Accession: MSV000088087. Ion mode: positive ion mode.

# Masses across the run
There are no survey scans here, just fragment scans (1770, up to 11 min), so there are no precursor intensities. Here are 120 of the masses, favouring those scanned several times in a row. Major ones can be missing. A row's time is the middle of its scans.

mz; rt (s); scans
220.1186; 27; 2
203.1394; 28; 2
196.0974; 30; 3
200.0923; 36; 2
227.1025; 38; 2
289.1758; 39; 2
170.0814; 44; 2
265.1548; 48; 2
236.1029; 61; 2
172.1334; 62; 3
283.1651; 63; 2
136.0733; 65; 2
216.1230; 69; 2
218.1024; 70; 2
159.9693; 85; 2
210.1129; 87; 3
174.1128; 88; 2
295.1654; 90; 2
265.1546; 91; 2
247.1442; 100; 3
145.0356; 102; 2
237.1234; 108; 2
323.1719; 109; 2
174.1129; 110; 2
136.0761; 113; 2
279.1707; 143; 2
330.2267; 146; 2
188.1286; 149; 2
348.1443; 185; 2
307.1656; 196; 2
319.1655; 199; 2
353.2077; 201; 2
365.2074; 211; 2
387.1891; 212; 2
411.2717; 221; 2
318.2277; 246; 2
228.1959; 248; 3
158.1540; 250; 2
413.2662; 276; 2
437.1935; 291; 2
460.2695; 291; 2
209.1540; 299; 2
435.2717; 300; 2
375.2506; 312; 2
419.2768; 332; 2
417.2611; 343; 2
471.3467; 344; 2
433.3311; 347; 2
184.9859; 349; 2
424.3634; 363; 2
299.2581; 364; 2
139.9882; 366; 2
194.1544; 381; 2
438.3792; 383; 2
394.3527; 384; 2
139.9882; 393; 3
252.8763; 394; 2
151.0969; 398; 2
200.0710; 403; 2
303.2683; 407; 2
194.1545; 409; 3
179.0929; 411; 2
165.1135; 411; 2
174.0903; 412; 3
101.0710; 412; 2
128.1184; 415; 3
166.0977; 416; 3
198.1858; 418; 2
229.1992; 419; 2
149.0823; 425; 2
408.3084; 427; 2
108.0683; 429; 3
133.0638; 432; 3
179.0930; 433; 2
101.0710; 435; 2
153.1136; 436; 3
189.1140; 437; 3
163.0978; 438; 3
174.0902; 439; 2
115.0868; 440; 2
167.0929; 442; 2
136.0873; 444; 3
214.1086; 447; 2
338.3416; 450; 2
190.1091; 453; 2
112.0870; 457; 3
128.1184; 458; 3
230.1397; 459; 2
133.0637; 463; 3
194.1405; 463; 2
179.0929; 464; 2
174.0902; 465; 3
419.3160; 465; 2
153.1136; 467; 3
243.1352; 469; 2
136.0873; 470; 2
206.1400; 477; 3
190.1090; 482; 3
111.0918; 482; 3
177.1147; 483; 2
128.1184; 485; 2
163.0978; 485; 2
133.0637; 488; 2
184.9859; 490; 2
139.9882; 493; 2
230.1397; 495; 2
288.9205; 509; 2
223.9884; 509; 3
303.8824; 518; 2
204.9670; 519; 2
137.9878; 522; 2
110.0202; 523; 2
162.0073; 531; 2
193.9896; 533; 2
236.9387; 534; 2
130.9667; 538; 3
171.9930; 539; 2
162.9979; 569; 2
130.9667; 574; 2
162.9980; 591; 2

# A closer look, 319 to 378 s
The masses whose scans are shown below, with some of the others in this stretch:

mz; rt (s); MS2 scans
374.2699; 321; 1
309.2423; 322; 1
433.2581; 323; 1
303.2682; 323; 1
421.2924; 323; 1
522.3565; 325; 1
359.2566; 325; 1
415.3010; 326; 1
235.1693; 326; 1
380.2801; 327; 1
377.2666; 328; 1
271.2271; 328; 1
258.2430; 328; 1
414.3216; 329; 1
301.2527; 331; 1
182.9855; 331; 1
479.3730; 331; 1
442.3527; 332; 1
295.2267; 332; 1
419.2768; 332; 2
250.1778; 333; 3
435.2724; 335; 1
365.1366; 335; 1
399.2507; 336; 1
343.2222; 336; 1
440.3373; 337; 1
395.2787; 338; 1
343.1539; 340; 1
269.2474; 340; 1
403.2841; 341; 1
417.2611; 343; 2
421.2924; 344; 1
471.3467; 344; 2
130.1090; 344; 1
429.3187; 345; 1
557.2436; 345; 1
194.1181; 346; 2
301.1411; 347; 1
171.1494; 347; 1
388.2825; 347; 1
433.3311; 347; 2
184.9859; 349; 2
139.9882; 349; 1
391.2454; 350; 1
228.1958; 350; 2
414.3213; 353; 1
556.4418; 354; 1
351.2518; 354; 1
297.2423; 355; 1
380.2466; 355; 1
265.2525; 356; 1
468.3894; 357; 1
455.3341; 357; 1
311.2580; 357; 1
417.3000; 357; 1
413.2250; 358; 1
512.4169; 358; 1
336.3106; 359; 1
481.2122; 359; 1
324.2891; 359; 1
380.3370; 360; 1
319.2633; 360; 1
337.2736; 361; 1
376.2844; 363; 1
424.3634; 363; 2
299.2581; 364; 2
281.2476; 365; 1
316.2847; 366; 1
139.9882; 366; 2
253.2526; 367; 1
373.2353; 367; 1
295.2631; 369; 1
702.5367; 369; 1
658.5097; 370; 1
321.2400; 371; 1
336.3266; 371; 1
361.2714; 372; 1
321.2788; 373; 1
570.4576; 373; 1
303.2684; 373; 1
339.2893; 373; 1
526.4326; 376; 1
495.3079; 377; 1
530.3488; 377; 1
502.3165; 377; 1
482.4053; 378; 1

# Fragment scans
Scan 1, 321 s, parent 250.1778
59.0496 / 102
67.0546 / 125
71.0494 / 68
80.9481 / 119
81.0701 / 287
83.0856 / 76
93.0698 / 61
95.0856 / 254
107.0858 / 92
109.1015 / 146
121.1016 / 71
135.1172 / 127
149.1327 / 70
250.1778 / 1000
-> Ion C13H25NNaO2+, likely [M+Na]+ of C13H25NO2; structure open. This ion alone may not settle the call.
Assigned peaks: 59.0496 C3H7O+; 67.0546 C5H7+; 71.0494 C4H7O+; 81.0701 C6H9+; 83.0856 C6H11+; 93.0698 C7H9+; 95.0856 C7H11+; 107.0858 C8H11+; 109.1015 C8H13+; 121.1016 C9H13+; 135.1172 C10H15+; 149.1327 C11H17+; 250.1778 C13H25NNaO2+ precursor

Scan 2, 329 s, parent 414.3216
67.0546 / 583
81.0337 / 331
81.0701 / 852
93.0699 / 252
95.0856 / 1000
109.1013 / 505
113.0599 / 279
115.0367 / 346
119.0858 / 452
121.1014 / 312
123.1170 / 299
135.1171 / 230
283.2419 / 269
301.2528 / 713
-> Ion C23H44NO5+, likely [M+NH4]+ of C23H40O5; structure open.
Assigned peaks: 67.0546 C5H7+; 81.0337 C5H5O+; 81.0701 C6H9+; 93.0699 C7H9+; 95.0856 C7H11+; 109.1013 C8H13+; 113.0599 C6H9O2+; 119.0858 C9H11+; 121.1014 C9H13+; 123.1170 C9H15+; 135.1171 C10H15+; 283.2419 C21H31+; 301.2528 C21H33O+

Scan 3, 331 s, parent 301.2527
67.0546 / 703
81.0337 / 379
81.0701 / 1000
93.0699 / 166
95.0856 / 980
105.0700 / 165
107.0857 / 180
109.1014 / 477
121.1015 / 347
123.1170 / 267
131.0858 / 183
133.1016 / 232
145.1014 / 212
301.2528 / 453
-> The ion is C21H33O+.
Assigned peaks: 67.0546 C5H7+; 81.0337 C5H5O+; 81.0701 C6H9+; 93.0699 C7H9+; 95.0856 C7H11+; 105.0700 C8H9+; 107.0857 C8H11+; 109.1014 C8H13+; 121.1015 C9H13+; 123.1170 C9H15+; 131.0858 C10H11+; 133.1016 C10H13+; 145.1014 C11H13+; 301.2528 C21H33O+ precursor

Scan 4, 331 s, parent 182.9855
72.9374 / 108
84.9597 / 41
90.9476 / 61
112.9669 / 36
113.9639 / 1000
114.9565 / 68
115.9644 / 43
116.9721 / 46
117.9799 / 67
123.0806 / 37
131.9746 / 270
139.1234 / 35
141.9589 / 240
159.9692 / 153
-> Reads as inorganic or metal-containing ion.

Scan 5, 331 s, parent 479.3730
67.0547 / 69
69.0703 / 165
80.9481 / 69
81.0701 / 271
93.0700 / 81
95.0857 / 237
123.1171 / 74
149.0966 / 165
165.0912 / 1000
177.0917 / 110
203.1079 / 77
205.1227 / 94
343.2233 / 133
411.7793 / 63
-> Ion C29H51O5+, likely [M+H]+ of C29H50O5; structure open.
Assigned peaks: 67.0547 C5H7+; 69.0703 C5H9+; 81.0701 C6H9+; 93.0700 C7H9+; 95.0857 C7H11+; 123.1171 C9H15+; 149.0966 C10H13O+; 165.0912 C10H13O2+; 177.0917 C11H13O2+; 203.1079 C13H15O2+; 205.1227 C13H17O2+

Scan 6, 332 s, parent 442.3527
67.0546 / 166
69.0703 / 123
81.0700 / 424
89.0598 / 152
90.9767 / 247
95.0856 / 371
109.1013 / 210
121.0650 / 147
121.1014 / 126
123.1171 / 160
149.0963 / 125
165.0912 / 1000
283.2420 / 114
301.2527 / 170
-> Formula candidates: C25H48NO5+, score 0.79. Assuming C25H48NO5+: fragments: 165.0912 C10H13O2+, 149.0963 C10H13O+, 123.1171 C9H15+, 121.1014 C9H13+, 121.0650 C8H9O+, 109.1013 C8H13+, 95.0856 C7H11+, 81.0700 C6H9+, 69.0703 C5H9+, 67.0546 C5H7+. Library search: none. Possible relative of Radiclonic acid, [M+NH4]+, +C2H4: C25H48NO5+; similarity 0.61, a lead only.

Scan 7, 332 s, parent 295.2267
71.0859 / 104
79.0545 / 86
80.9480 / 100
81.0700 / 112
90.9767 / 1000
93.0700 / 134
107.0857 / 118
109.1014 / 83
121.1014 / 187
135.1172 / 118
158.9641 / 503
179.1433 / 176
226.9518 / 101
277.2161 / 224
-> Ion C18H31O3+, likely [M+H]+ of C18H30O3; structure open. Much of the strong signal is not assigned to this ion.

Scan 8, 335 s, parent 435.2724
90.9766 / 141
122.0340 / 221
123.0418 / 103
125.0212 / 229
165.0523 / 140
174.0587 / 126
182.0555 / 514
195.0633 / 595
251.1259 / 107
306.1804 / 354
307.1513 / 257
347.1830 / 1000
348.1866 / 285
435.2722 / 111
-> Ion C23H40NaO6+, likely [M+Na]+ of C23H40O6; structure open. This scan alone may not settle the call.
Assigned peaks: 123.0418 C5H8NaO2+; 125.0212 C4H6NaO3+; 165.0523 C7H10NaO3+; 195.0633 C8H12NaO4+; 251.1259 C12H20NaO4+; 307.1513 C15H24NaO5+; 347.1830 C18H28NaO5+ (loss of C5H12O); 435.2722 C23H40NaO6+ precursor

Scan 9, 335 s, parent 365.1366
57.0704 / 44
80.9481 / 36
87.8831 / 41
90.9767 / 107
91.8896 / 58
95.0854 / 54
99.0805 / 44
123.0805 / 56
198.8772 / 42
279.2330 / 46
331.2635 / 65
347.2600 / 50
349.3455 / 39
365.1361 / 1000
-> Best ion formula, uncertain: C20H22NaO5+. This scan alone may not settle the call.

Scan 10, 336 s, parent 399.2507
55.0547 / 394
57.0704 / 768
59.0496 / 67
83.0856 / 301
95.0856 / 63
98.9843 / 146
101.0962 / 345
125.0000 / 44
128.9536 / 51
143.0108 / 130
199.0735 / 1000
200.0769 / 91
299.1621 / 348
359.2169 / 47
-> C18H39O7P, seen as [M+H]+; assigned to Tri(butoxyethyl)phosphate, CCCCOCCOP(=O)(OCCOCCCC)OCCOCCCC.
Ranked candidates for C18H39O7P [M+H]+: Tri(butoxyethyl)phosphate, CCCCOCCOP(=O)(OCCOCCCC)OCCOCCCC (95%); none of these (5%)
Assigned peaks: 55.0547 C4H7+; 57.0704 C4H9+; 59.0496 C3H7O+; 83.0856 C6H11+; 95.0856 C7H11+; 98.9843 H4O4P+; 101.0962 C6H13O+; 125.0000 C2H6O4P+; 143.0108 C2H8O5P+; 199.0735 C6H16O5P+; 299.1621 C12H28O6P+

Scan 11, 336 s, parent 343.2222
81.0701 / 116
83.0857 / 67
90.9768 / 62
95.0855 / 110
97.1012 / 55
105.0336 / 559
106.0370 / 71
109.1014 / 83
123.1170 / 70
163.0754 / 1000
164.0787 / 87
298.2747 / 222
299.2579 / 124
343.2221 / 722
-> By mass alone: 123.1170 C9H15+, 109.1014 C8H13+, 97.1012 C7H13+, 95.0855 C7H11+, 83.0857 C6H11+, 81.0701 C6H9+. Formula candidates: C17H31N2O5+, score 0.11. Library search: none.

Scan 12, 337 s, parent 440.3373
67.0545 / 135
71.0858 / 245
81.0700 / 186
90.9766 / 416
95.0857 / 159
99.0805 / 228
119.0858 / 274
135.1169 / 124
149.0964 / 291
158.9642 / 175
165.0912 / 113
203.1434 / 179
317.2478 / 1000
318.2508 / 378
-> Best ion formula, uncertain: C25H46NO5+. The call may need more than this one scan. Much of the strong signal is not assigned to this ion.

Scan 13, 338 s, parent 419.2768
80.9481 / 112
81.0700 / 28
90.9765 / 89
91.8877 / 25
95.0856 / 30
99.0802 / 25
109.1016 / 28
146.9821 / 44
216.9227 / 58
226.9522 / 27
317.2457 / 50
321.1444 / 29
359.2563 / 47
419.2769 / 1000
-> Elutes with scan 2, and together they fit one molecule, C23H40O5, as [M+NH4]+ there and [M+Na]+ here. The ion is then C23H40NaO5+.

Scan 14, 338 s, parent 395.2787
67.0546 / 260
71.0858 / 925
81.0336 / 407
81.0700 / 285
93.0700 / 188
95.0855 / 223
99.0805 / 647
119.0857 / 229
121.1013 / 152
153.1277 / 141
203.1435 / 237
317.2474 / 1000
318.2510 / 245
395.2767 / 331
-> Best ion formula, uncertain: C23H39O5+. This ion alone may not settle the call.
Assigned peaks: 67.0546 C5H7+; 71.0858 C5H11+; 81.0336 C5H5O+; 81.0700 C6H9+; 93.0700 C7H9+; 95.0855 C7H11+; 99.0805 C6H11O+; 119.0857 C9H11+; 121.1013 C9H13+; 153.1277 C10H17O+; 203.1435 C14H19O+; 317.2474 C21H33O2+ (loss of C2H6O3); 395.2767 C23H39O5+ precursor

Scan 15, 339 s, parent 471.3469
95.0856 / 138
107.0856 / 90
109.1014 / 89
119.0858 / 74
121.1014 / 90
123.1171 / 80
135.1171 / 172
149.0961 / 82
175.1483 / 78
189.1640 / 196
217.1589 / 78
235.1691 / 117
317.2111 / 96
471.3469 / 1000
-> [M+H]+ of enoxolone (C30H46O4); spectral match. CC1(C(=O)O)CCC2(C)CCC3(C)C(=CC(=O)C4C5(C)CCC(O)C(C)(C)C5CCC43C)C2C1 Could also be CC1(C(=O)O)CCC2(C)CCC3(C)C(=C2C1)CC(=O)C1C2(C)CCC(O)C(C)(C)C2CCC13C.
Assigned peaks: 95.0856 C7H11+; 107.0856 C8H11+; 109.1014 C8H13+; 119.0858 C9H11+; 121.1014 C9H13+; 123.1171 C9H15+; 135.1171 C10H15+; 149.0961 C10H13O+; 175.1483 C13H19+; 189.1640 C14H21+; 217.1589 C15H21O+; 235.1691 C15H23O2+; 317.2111 C20H29O3+; 471.3469 C30H47O4+ precursor

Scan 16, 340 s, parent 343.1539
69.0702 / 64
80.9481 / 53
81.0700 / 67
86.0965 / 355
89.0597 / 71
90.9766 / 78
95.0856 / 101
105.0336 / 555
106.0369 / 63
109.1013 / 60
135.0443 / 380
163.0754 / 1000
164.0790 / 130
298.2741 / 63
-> By mass alone: 109.1013 C8H13+, 95.0856 C7H11+, 89.0597 C4H9O2+, 86.0965 C5H12N+, 81.0700 C6H9+, 69.0702 C5H9+. Often a marker: 86.0965 (leucine or isoleucine immonium); isomers are possible. No formula scored well. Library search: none.

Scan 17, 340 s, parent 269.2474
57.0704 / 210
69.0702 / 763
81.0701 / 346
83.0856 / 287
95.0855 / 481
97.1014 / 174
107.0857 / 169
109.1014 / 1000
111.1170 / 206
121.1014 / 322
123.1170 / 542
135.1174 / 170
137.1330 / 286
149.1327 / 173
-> Ion C17H33O2+, likely [M+H]+ of C17H32O2; structure open.
Ranked candidates for C17H32O2 [M+H]+: CC(O)CC1C(C)(O)CCC2C(C)(C)CCCC21C (16%); none of these (84%)
Assigned peaks: 57.0704 C4H9+; 69.0702 C5H9+; 81.0701 C6H9+; 83.0856 C6H11+; 95.0855 C7H11+; 97.1014 C7H13+; 107.0857 C8H11+; 109.1014 C8H13+; 111.1170 C8H15+; 121.1014 C9H13+; 123.1170 C9H15+; 135.1174 C10H15+; 137.1330 C10H17+

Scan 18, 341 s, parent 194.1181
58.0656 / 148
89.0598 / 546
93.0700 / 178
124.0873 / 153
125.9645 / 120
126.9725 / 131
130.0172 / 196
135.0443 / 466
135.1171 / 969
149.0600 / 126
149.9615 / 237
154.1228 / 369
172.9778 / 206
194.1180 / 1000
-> Best ion formula, uncertain: C11H16NO2+. This scan alone may not settle the call.
Ranked candidates: (3-carboxyphenyl)methyl-trimethylazanium, C[N+](C)(C)Cc1cccc(C(=O)O)c1 as [M]+ (24%); (4-carboxyphenyl)methyl-trimethylazanium, C[N+](C)(C)Cc1ccc(C(=O)O)cc1 as [M]+ (13%); 1,3-Benzodioxolylbutanamine, CCC(N)Cc1ccc2c(c1)OCO2 as [M+H]+ (5%); none of these (58%)
Assigned peaks: 58.0656 C3H8N+; 93.0700 C7H9+; 135.0443 C8H7O2+ (loss of C3H9N); 135.1171 C10H15+ (loss of CHNO2); 149.0600 C9H9O2+ (loss of C2H7N); 194.1180 C11H16NO2+ precursor

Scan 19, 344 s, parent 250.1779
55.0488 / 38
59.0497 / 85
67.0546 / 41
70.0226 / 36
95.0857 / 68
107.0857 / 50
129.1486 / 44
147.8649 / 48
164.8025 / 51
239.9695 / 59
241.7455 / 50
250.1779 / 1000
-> The ion is C13H25NNaO2+. This ion alone may not settle the call.

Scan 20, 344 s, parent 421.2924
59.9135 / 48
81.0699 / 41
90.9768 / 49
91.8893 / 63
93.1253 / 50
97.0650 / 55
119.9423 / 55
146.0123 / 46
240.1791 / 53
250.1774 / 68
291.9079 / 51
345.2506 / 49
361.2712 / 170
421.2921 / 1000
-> Best ion formula, uncertain: C23H42NaO5+. This scan alone may not settle the call.

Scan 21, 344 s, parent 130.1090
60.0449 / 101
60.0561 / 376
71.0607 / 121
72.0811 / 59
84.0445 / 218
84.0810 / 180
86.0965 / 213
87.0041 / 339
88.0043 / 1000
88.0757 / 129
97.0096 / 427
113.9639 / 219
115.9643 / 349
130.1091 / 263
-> Best ion formula, uncertain: C4H12N5+. Much of the strong signal is not assigned to this ion.

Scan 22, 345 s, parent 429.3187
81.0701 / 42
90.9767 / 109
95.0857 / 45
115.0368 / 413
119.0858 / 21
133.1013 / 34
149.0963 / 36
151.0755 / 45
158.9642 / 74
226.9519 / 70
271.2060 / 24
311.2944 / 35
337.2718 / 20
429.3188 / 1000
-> Ion C22H46NaO6+, likely [M+Na]+ of C22H46O6; structure open. This scan alone may not settle the call.
Assigned peaks: 81.0701 C6H9+; 95.0857 C7H11+; 115.0368 C3H8NaO3+; 119.0858 C9H11+; 133.1013 C10H13+; 149.0963 C10H13O+; 151.0755 C9H11O2+; 311.2944 C20H39O2+; 337.2718 C19H38NaO3+ (loss of C3H8O3); 429.3188 C22H46NaO6+ precursor

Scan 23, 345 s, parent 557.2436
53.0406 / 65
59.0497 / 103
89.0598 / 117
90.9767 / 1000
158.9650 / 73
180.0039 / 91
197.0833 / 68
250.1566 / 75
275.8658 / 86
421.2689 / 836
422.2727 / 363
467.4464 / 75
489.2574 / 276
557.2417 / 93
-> By mass alone: 89.0598 C4H9O2+, 59.0497 C3H7O+. No formula scored well. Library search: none.

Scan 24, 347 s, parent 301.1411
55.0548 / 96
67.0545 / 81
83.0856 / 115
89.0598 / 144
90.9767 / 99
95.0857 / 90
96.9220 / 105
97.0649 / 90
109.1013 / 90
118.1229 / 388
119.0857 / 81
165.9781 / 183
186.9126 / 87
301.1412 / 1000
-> Best ion formula, uncertain: C16H22NaO4+. This scan alone may not settle the call.

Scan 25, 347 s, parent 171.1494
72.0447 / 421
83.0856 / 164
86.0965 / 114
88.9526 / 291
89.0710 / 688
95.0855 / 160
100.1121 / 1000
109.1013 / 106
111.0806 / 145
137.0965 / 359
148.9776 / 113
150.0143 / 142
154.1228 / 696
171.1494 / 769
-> Ion C9H19N2O+, likely [M+H]+ of C9H18N2O; structure open.
Ranked candidates for C9H18N2O [M+H]+: 3-amino-N-cyclohexylpropanamide, NCCC(=O)NC1CCCCC1 (4%); 1-Cyclohexyl-3-ethylurea, CCNC(=O)NC1CCCCC1 (4%); 2-amino-N-cyclohexylpropanamide, CC(N)C(=O)NC1CCCCC1 (3%); none of these (89%)
Assigned peaks: 72.0447 C3H6NO+ (loss of C6H13N); 83.0856 C6H11+ (loss of C3H8N2O); 86.0965 C5H12N+ (loss of C4H7NO); 89.0710 C3H9N2O+ (loss of C6H10); 95.0855 C7H11+ (loss of C2H8N2O); 100.1121 C6H14N+ (loss of C3H5NO); 109.1013 C8H13+ (loss of CH6N2O); 111.0806 C7H11O+ (loss of C2H8N2); 154.1228 C9H16NO+ (loss of NH3); 171.1494 C9H19N2O+ precursor

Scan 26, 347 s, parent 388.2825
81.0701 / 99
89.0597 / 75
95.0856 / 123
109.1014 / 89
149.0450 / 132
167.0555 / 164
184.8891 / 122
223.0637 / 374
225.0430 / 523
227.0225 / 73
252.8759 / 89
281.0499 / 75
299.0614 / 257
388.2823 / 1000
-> By mass alone: 149.0450 C5H9O5+, 109.1014 C8H13+, 95.0856 C7H11+, 89.0597 C4H9O2+, 81.0701 C6H9+. No formula scored well. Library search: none.

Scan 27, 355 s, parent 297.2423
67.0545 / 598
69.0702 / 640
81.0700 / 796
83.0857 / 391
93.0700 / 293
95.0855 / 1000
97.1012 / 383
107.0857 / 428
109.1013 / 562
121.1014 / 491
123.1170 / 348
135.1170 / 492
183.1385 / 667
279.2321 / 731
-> The ion is C18H33O3+.
Assigned peaks: 67.0545 C5H7+; 69.0702 C5H9+; 81.0700 C6H9+; 83.0857 C6H11+; 93.0700 C7H9+; 95.0855 C7H11+; 97.1012 C7H13+; 107.0857 C8H11+; 109.1013 C8H13+; 121.1014 C9H13+; 123.1170 C9H15+; 135.1170 C10H15+; 183.1385 C11H19O2+; 279.2321 C18H31O2+ (loss of H2O)

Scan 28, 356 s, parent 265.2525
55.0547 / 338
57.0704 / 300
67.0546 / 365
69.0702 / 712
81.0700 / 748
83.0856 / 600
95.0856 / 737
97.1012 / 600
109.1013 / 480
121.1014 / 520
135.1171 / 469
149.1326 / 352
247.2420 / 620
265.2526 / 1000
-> The ion is C18H33O+.
Assigned peaks: 55.0547 C4H7+; 57.0704 C4H9+; 67.0546 C5H7+; 69.0702 C5H9+; 81.0700 C6H9+; 83.0856 C6H11+; 95.0856 C7H11+; 97.1012 C7H13+; 109.1013 C8H13+; 121.1014 C9H13+; 135.1171 C10H15+; 149.1326 C11H17+; 247.2420 C18H31+ (loss of H2O); 265.2526 C18H33O+ precursor

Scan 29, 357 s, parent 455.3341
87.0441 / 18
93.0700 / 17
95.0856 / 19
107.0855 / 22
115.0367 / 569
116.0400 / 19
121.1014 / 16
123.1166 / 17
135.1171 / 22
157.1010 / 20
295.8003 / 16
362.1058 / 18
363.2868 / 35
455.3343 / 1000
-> Ion C24H48NaO6+, likely [M+Na]+ of C24H48O6; structure open.
Assigned peaks: 115.0367 C3H8NaO3+; 363.2868 C21H40NaO3+ (loss of C3H8O3); 455.3343 C24H48NaO6+ precursor

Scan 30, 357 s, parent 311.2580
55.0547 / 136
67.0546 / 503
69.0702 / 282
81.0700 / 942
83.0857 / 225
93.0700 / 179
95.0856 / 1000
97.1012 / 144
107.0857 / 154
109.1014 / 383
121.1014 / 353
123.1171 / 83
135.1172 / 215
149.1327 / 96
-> The ion is C19H35O3+.
Assigned peaks: 55.0547 C4H7+; 67.0546 C5H7+; 69.0702 C5H9+; 81.0700 C6H9+; 83.0857 C6H11+; 93.0700 C7H9+; 95.0856 C7H11+; 97.1012 C7H13+; 107.0857 C8H11+; 109.1014 C8H13+; 121.1014 C9H13+; 123.1171 C9H15+; 135.1172 C10H15+; 149.1327 C11H17+

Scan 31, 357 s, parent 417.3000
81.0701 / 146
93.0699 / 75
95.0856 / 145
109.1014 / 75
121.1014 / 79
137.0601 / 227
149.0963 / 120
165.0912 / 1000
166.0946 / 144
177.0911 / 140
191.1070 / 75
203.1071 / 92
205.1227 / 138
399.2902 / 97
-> Best ion formula, uncertain: C26H41O4+.
Assigned peaks: 81.0701 C6H9+; 93.0699 C7H9+; 95.0856 C7H11+; 109.1014 C8H13+; 121.1014 C9H13+; 137.0601 C8H9O2+; 149.0963 C10H13O+; 165.0912 C10H13O2+; 177.0911 C11H13O2+; 191.1070 C12H15O2+; 203.1071 C13H15O2+; 205.1227 C13H17O2+; 399.2902 C26H39O3+ (loss of H2O)

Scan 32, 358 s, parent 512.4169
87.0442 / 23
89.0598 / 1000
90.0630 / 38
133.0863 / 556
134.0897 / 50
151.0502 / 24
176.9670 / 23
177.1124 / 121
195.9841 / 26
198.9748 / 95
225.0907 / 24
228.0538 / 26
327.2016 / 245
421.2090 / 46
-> Ion C26H58NO8+, likely [M+NH4]+ of C26H54O8; structure open.
Assigned peaks: 89.0598 C4H9O2+; 133.0863 C6H13O3+; 177.1124 C8H17O4+; 327.2016 C14H31O8+

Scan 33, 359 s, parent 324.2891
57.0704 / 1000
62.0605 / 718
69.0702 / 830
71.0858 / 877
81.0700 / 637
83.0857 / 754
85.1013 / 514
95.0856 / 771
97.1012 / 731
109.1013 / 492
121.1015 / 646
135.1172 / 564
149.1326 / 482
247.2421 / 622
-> [M+H]+ of NAE 18:2, C20H37NO2 (rule-based lipid annotation). The chain is known only by its carbons and double bonds.
Assigned peaks: 57.0704 C4H9+; 62.0605 C2H8NO+; 69.0702 C5H9+; 71.0858 C5H11+; 81.0700 C6H9+; 83.0857 C6H11+; 85.1013 C6H13+; 95.0856 C7H11+; 97.1012 C7H13+; 109.1013 C8H13+; 121.1015 C9H13+; 135.1172 C10H15+; 149.1326 C11H17+; 247.2421 C18H31+ (loss of C2H7NO2)

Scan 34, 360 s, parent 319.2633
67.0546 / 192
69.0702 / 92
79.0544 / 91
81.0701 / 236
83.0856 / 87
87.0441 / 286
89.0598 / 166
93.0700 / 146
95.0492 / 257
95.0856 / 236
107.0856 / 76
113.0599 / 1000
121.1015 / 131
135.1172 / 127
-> The ion is C21H35O2+.
Assigned peaks: 67.0546 C5H7+; 69.0702 C5H9+; 79.0544 C6H7+; 81.0701 C6H9+; 83.0856 C6H11+; 87.0441 C4H7O2+; 93.0700 C7H9+; 95.0492 C6H7O+; 95.0856 C7H11+; 107.0856 C8H11+; 113.0599 C6H9O2+; 121.1015 C9H13+; 135.1172 C10H15+

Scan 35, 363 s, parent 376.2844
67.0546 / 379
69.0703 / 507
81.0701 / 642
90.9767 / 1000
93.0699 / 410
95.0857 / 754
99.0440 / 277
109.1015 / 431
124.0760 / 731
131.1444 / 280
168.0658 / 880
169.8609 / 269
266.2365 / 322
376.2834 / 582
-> Best ion formula, uncertain: C23H38NO3+.
Assigned peaks: 67.0546 C5H7+; 69.0703 C5H9+; 81.0701 C6H9+; 93.0699 C7H9+; 95.0857 C7H11+; 99.0440 C5H7O2+; 109.1015 C8H13+; 124.0760 C7H10NO+; 168.0658 C8H10NO3+; 376.2834 C23H38NO3+ precursor

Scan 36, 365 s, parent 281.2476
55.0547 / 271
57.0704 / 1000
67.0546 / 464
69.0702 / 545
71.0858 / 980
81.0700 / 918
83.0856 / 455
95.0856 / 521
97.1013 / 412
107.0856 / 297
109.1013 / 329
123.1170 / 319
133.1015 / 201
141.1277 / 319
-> The ion is C18H33O2+.
Assigned peaks: 55.0547 C4H7+; 57.0704 C4H9+; 67.0546 C5H7+; 69.0702 C5H9+; 71.0858 C5H11+; 81.0700 C6H9+; 83.0856 C6H11+; 95.0856 C7H11+; 97.1013 C7H13+; 107.0856 C8H11+; 109.1013 C8H13+; 123.1170 C9H15+; 133.1015 C10H13+; 141.1277 C9H17O+

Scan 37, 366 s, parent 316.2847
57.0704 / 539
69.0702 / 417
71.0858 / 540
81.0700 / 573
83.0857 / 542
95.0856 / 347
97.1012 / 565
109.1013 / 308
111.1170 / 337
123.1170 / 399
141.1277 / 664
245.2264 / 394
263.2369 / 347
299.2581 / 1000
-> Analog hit: Neodihydroprotolichesterinic acid | CC1C(=O)OC(CCCCCCCCCC(C)(C)C)C1C(=O)O | [M+NH4]+ | delta -27.9949 | -CO. Ion C18H38NO3+, neutral C18H34O3. The formula is firmer than the structure.
Assigned peaks: 57.0704 C4H9+; 69.0702 C5H9+; 71.0858 C5H11+; 81.0700 C6H9+; 83.0857 C6H11+; 95.0856 C7H11+; 97.1012 C7H13+; 109.1013 C8H13+; 111.1170 C8H15+; 123.1170 C9H15+; 245.2264 C18H29+; 263.2369 C18H31O+ (loss of 2 H2O + NH3); 299.2581 C18H35O3+ (loss of NH3)

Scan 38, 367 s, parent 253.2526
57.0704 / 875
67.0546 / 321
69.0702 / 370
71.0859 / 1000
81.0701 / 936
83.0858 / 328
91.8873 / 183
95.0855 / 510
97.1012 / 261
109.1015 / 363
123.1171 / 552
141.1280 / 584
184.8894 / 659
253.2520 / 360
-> Best ion formula, uncertain: C17H33O+.
Assigned peaks: 57.0704 C4H9+; 67.0546 C5H7+; 69.0702 C5H9+; 71.0859 C5H11+; 81.0701 C6H9+; 83.0858 C6H11+; 95.0855 C7H11+; 97.1012 C7H13+; 109.1015 C8H13+; 123.1171 C9H15+; 141.1280 C9H17O+; 253.2520 C17H33O+ precursor

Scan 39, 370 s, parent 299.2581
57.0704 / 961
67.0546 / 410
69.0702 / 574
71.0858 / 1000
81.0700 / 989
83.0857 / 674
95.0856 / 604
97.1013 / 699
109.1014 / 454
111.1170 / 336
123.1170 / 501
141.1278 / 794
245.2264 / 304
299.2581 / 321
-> Appears at about the same time as scan 37, and together they fit one molecule, C18H34O3, as [M+NH4]+ there and [M+H]+ here. So this ion is probably C18H35O3+.
Assigned peaks: 57.0704 C4H9+; 67.0546 C5H7+; 69.0702 C5H9+; 71.0858 C5H11+; 81.0700 C6H9+; 83.0857 C6H11+; 95.0856 C7H11+; 97.1013 C7H13+; 109.1014 C8H13+; 111.1170 C8H15+; 123.1170 C9H15+; 141.1278 C9H17O+; 245.2264 C18H29+ (loss of 3 H2O); 299.2581 C18H35O3+ precursor

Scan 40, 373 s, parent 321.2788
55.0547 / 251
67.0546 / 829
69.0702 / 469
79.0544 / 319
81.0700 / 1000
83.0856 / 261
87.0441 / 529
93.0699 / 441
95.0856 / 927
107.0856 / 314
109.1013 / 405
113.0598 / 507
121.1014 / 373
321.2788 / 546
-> The ion is C21H37O2+.
Assigned peaks: 55.0547 C4H7+; 67.0546 C5H7+; 69.0702 C5H9+; 79.0544 C6H7+; 81.0700 C6H9+; 83.0856 C6H11+; 87.0441 C4H7O2+; 93.0699 C7H9+; 95.0856 C7H11+; 107.0856 C8H11+; 109.1013 C8H13+; 113.0598 C6H9O2+; 121.1014 C9H13+; 321.2788 C21H37O2+ precursor

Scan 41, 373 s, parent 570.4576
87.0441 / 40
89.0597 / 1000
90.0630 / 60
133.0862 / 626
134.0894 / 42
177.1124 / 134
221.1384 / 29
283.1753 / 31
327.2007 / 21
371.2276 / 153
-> Ion C29H64NO9+, likely [M+NH4]+ of C29H60O9; structure open. Likely class: Organooxygen compounds.
Ranked candidates for C29H60O9 [M+NH4]+: CCCCCCCCCCCC(C)OCCOCCOCCOCCOCCOCCOCCOCCO (26%); CCCCCCCCCCCCCOCCOCCOCCOCCOCCOCCOCCOCCO (14%); CCCCCCCCCCC(CC)OCCOCCOCCOCCOCCOCCOCCOCCO (in silico) (4%); CCCCCCC(CCCCCC)OCCOCCOCCOCCOCCOCCOCCOCCO (in silico) (3%); none of these (53%)
Assigned peaks: 89.0597 C4H9O2+; 133.0862 C6H13O3+; 177.1124 C8H17O4+; 371.2276 C16H35O9+

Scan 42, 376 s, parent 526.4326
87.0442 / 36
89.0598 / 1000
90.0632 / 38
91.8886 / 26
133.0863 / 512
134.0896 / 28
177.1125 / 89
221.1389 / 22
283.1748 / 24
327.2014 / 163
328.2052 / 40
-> Ion C27H60NO8+, likely [M+NH4]+ of C27H56O8; structure open. Likely class: Organooxygen compounds.
Ranked candidates for C27H56O8 [M+NH4]+: CCCCCCCCCCCCCOCCOCCOCCOCCOCCOCCOCCO (19%); CCCCCCCCCCCC(C)OCCOCCOCCOCCOCCOCCOCCO (in silico) (10%); none of these (71%)
Assigned peaks: 327.2014 C14H31O8+

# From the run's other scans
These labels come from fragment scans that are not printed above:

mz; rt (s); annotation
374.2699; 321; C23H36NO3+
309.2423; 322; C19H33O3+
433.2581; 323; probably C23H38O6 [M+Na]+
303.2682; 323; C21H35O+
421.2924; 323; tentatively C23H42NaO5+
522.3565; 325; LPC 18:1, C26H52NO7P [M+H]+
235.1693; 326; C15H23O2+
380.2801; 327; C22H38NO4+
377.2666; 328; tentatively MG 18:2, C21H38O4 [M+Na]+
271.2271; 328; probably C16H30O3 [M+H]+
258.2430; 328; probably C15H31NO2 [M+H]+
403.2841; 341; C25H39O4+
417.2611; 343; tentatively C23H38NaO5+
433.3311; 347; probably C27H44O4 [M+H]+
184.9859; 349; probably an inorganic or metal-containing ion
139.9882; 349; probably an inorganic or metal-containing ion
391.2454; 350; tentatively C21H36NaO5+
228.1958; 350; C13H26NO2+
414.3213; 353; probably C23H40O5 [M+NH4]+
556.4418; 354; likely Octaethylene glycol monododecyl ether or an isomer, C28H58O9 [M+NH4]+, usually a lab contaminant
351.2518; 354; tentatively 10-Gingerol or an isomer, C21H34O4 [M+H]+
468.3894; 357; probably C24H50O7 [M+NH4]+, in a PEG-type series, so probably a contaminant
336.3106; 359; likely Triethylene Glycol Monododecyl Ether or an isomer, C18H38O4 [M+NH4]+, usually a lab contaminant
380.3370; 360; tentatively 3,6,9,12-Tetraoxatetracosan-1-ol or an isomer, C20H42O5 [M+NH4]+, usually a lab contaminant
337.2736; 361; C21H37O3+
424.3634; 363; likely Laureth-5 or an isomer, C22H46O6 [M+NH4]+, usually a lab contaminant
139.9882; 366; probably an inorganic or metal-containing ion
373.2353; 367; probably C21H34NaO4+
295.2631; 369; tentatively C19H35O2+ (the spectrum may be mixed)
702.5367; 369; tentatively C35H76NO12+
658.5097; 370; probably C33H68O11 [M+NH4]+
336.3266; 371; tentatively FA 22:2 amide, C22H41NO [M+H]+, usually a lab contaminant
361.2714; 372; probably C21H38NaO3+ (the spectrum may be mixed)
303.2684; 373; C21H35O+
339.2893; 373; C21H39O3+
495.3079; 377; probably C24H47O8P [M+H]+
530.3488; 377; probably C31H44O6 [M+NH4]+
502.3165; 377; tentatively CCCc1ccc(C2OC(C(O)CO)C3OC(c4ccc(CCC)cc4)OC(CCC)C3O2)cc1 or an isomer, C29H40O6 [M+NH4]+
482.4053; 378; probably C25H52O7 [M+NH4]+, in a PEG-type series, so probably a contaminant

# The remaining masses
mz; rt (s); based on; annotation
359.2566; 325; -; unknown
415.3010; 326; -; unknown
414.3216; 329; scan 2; probably C23H40O5 [M+NH4]+
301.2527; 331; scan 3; C21H33O+
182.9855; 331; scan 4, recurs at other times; probably an inorganic or metal-containing ion (perhaps background, or a peak's tail)
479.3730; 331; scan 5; probably C29H50O5 [M+H]+
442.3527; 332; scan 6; unknown
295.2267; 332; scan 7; probably C18H30O3 [M+H]+ (the spectrum may be mixed)
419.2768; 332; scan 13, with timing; probably [M+Na]+ of the molecule that gives 414.3216 (C23H40O5)
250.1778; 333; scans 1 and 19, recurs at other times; probably C13H25NO2 [M+Na]+ (perhaps background, or a peak's tail)
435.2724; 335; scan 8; probably C23H40O6 [M+Na]+
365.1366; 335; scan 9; tentatively C20H22NaO5+
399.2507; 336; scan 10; Tri(butoxyethyl)phosphate, C18H39O7P [M+H]+, usually a lab contaminant
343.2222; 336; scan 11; unknown
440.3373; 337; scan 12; tentatively C25H46NO5+ (the spectrum may be mixed)
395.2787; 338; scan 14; tentatively C23H39O5+
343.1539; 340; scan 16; unknown
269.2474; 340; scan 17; probably C17H32O2 [M+H]+
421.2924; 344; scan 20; tentatively C23H42NaO5+
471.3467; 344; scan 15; putatively enoxolone or an isomer, C30H46O4 [M+H]+
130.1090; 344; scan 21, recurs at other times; tentatively C4H12N5+ (the spectrum may be mixed) (perhaps background, or a peak's tail)
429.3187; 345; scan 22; probably C22H46O6 [M+Na]+
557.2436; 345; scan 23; unknown
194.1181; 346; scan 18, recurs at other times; tentatively C11H16NO2+ (perhaps background, or a peak's tail)
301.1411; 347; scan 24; tentatively C16H22NaO4+
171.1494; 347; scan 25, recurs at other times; probably C9H18N2O [M+H]+ (perhaps background, or a peak's tail)
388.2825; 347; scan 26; unknown
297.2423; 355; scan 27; C18H33O3+
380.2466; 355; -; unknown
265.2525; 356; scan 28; C18H33O+
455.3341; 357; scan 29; probably C24H48O6 [M+Na]+
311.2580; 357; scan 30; C19H35O3+
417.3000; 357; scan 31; tentatively C26H41O4+
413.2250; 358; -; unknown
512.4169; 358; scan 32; probably C26H54O8 [M+NH4]+, in a PEG-type series, so probably a contaminant
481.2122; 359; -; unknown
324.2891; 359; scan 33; NAE 18:2, C20H37NO2 [M+H]+
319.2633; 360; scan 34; C21H35O2+
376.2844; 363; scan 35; tentatively C23H38NO3+
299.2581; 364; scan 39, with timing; probably [M+H]+ of the molecule that gives 316.2847 (C18H34O3)
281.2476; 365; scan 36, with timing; probably [M+H-H2O]+ of the molecule that gives 316.2847 (C18H34O3)
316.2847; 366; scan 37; probably C18H34O3 [M+NH4]+
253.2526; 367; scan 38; tentatively C17H33O+
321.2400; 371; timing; probably [M+Na]+ of the molecule that gives 316.2847 (C18H34O3)
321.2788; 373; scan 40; C21H37O2+
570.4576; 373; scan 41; probably C29H60O9 [M+NH4]+, in a PEG-type series, so probably a contaminant
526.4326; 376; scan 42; probably C27H56O8 [M+NH4]+, in a PEG-type series, so probably a contaminant

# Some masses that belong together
- At 329 s, 2 masses probably come from one molecule, C23H40O5: 414.3216 [M+NH4]+ and 419.2768 [M+Na]+.
- At 366 s, 4 masses probably come from one molecule, C18H34O3: 316.2847 [M+NH4]+, 299.2581 [M+H]+, 321.2400 [M+Na]+ and 281.2476 [M+H-H2O]+.